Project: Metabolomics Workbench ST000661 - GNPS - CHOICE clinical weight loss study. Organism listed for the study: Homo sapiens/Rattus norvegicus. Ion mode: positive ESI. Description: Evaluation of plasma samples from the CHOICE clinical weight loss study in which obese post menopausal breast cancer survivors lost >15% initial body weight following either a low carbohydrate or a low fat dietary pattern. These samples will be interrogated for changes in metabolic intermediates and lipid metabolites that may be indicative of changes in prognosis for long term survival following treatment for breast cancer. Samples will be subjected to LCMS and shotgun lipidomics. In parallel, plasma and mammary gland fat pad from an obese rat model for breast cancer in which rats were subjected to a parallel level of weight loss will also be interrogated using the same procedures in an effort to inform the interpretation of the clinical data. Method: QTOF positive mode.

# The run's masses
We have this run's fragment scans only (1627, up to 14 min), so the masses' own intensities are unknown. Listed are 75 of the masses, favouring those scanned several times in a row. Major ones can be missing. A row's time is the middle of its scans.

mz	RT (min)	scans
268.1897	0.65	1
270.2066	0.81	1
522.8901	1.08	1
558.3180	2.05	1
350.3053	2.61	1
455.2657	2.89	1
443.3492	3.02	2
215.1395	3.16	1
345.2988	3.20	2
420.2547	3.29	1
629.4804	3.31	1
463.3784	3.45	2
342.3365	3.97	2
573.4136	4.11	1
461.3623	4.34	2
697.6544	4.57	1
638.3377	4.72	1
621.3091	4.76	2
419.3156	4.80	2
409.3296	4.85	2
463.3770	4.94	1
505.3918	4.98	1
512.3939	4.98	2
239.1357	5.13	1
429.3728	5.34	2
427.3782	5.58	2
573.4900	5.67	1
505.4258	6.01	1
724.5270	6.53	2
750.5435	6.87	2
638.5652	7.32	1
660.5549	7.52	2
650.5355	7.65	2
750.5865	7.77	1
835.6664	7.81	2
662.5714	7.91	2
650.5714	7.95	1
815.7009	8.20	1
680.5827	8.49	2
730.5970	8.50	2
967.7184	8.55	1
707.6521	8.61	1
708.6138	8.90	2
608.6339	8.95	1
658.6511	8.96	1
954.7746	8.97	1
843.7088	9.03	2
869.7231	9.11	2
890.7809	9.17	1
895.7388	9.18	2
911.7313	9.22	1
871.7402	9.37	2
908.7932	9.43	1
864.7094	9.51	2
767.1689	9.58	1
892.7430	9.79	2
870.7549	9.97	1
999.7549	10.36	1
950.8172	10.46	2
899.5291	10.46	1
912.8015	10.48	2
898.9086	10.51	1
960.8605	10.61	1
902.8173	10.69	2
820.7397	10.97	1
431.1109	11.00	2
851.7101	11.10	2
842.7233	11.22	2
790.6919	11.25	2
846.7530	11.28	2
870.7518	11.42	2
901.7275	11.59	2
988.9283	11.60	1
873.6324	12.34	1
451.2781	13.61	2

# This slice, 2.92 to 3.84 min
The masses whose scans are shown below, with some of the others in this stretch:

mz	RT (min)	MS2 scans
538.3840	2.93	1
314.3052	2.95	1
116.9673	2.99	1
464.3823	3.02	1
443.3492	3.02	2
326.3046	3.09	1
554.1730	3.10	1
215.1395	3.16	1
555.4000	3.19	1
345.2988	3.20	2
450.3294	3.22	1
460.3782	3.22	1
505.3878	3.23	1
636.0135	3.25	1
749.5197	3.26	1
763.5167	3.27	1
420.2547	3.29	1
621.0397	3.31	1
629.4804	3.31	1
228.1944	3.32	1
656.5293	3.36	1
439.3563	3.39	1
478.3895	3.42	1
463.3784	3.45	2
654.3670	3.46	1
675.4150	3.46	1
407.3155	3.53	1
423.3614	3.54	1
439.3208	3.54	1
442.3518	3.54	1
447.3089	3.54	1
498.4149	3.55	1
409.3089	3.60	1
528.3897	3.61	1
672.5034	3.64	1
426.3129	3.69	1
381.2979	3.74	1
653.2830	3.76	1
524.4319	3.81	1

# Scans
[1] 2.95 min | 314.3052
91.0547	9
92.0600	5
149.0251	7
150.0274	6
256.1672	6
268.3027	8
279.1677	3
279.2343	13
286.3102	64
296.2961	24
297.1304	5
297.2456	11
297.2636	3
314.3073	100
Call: C19H40NO2+; most likely C19H39NO2 as [M+H]+. No structure assigned.
Possible structures for C19H39NO2 [M+H]+ (probability):
- N-(1-hydroxyoctadecan-2-yl)formamide, CCCCCCCCCCCCCCCCC(CO)NC=O (0.16)
- other (0.84)
Assigned peaks:
- m/z 314.3073 precursor
- m/z 296.2961 C19H38NO+ loss of H2O
- m/z 286.3102 C18H40NO+ loss of CO
- m/z 91.0547 C7H7+

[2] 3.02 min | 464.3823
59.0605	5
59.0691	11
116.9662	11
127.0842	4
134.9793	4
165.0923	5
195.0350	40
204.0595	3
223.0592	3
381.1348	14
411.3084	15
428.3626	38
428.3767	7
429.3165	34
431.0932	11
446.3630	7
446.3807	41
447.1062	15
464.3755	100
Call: Precursor loses 2 H2O to 428.3626. Low-mass fragments fit 59.0605 C2H7N2+. Formula: undetermined. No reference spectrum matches.

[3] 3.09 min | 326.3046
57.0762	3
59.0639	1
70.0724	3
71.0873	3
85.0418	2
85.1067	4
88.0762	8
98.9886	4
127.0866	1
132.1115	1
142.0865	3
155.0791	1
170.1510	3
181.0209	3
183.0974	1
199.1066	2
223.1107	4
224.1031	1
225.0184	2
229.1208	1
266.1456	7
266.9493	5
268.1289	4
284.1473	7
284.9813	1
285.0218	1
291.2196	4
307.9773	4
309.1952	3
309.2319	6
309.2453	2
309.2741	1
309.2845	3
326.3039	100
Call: Best ion formula, uncertain: C20H40NO2+.

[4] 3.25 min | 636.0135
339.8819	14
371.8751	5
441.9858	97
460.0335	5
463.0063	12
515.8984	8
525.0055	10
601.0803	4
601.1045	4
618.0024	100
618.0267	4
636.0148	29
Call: C19H17BrF2N7O11+ fits the precursor's mass; [M+H]+ of C19H16BrF2N7O11. Structure not assigned.
Assigned peaks:
- m/z 636.0148 precursor
- m/z 618.0024 C19H15BrF2N7O10+ loss of H2O
- m/z 525.0055 C16H16BrF2N4O9+

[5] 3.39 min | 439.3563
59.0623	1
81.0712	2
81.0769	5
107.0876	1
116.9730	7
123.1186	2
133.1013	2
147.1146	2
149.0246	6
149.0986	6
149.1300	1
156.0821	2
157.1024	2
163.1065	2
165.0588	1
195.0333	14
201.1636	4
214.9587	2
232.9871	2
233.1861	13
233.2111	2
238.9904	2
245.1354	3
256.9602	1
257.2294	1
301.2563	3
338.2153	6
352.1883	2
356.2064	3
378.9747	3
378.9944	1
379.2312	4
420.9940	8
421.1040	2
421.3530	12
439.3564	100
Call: Best ion formula, uncertain: C30H47O2+.

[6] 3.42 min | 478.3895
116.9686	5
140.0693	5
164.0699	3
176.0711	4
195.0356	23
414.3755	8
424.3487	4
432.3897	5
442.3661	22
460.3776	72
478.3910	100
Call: Ion formula C29H52NO4+; adduct and structure open.
Assigned peaks:
- m/z 478.3910 precursor
- m/z 460.3776 C29H50NO3+ loss of H2O
- m/z 442.3661 C29H48NO2+ loss of 2 H2O
- m/z 414.3755 C28H48NO+ loss of CH2O2 + H2O
- m/z 176.0711 C10H10NO2+
- m/z 164.0699 C9H10NO2+

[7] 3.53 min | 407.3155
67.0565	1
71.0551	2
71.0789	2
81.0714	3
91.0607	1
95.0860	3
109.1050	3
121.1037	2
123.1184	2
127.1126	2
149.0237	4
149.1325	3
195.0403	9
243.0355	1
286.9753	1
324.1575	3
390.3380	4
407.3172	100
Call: Low-mass fragments fit 149.1325 C11H17+, 127.1126 C8H15O+, 95.0860 C7H11+. Formula: undetermined. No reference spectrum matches.

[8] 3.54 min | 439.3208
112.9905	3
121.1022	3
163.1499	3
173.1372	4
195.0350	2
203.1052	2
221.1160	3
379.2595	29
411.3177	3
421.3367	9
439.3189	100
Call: Best ion formula, uncertain: C29H43O3+. A better scan would help confirm this.

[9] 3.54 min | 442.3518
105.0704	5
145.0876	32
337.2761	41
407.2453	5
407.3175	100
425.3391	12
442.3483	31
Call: Ion formula C25H48NO5+; adduct and structure open.
Assigned peaks:
- m/z 442.3483 precursor
- m/z 407.3175 C25H43O4+ loss of H2O + NH3
- m/z 105.0704 C8H9+

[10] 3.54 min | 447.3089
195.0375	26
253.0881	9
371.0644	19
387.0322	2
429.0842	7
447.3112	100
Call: Ion formula C25H44NaO5+; adduct and structure open. Another ion of the same compound would help confirm this.

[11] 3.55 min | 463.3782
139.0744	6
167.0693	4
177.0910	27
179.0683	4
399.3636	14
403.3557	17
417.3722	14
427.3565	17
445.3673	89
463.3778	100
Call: Ion formula C29H51O4+; adduct and structure open.
Assigned peaks:
- m/z 463.3778 precursor
- m/z 445.3673 C29H49O3+ loss of H2O
- m/z 427.3565 C29H47O2+ loss of 2 H2O
- m/z 417.3722 C28H49O2+ loss of CH2O2
- m/z 403.3557 C27H47O2+ loss of C2H4O2
- m/z 399.3636 C28H47O+ loss of CH2O2 + H2O
- m/z 177.0910 C11H13O2+

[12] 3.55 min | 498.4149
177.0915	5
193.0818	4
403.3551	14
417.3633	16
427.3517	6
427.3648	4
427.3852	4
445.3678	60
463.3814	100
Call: C29H56NO5+; most likely C29H52O5 as [M+NH4]+. No structure assigned.
Assigned peaks:
- m/z 463.3814 C29H51O4+ loss of H2O + NH3
- m/z 445.3678 C29H49O3+ loss of 2 H2O + NH3
- m/z 417.3633 C27H47NO2+•
- m/z 403.3551 C27H47O2+
- m/z 177.0915 C11H13O2+

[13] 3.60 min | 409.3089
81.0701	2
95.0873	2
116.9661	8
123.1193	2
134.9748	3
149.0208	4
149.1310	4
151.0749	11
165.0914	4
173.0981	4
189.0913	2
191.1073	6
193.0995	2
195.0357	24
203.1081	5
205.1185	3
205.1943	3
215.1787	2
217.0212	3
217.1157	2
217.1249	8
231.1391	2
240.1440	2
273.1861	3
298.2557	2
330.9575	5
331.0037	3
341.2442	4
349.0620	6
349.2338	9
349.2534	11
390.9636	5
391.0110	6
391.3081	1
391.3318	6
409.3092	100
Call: Low-mass fragments fit 81.0701 C6H9+. Ranked ion formulas (unconfirmed): C20H45N2O4S+ 0.10. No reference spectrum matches.

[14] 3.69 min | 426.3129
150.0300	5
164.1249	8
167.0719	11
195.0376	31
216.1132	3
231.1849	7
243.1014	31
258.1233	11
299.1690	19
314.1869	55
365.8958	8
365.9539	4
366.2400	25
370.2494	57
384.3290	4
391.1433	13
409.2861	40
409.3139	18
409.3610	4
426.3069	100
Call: Precursor loses NH3 to 409.2861, C4H8 to 370.2494. Ranked ion formulas (unconfirmed): C26H40N3O2+ 0.37. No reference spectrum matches.

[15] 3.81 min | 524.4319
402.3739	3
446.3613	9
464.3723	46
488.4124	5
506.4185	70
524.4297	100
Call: Best ion formula, uncertain: C31H58NO5+.
Assigned peaks:
- m/z 524.4297 precursor
- m/z 506.4185 C31H56NO4+ loss of H2O
- m/z 488.4124 C31H54NO3+ loss of 2 H2O
- m/z 464.3723 C28H50NO4+ loss of C3H8O
- m/z 446.3613 C28H48NO3+
- m/z 402.3739 C27H48NO+

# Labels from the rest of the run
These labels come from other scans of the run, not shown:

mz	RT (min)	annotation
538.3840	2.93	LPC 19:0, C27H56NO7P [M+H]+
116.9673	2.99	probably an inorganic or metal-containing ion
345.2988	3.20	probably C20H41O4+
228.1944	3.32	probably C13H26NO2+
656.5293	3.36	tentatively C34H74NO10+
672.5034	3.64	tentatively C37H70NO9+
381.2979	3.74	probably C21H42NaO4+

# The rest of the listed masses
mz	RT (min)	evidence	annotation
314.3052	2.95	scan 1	probably C19H39NO2 [M+H]+
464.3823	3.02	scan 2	unknown
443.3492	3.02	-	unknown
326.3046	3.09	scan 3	tentatively C20H40NO2+
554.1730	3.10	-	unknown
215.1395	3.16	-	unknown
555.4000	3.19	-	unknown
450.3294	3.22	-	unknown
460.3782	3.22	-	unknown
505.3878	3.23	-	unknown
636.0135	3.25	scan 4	probably C19H16BrF2N7O11 [M+H]+
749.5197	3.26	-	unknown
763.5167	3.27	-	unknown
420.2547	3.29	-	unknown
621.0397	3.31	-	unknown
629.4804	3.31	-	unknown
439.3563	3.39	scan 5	tentatively C30H47O2+
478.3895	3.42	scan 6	C29H52NO4+
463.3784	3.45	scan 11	C29H51O4+
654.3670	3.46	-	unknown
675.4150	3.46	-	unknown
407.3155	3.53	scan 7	unknown
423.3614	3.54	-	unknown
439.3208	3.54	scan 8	tentatively C29H43O3+
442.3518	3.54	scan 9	C25H48NO5+
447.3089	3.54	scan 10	probably C25H44NaO5+
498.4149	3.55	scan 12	probably C29H52O5 [M+NH4]+
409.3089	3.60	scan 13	unknown
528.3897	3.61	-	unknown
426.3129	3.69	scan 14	unknown
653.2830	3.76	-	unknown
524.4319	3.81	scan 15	tentatively C31H58NO5+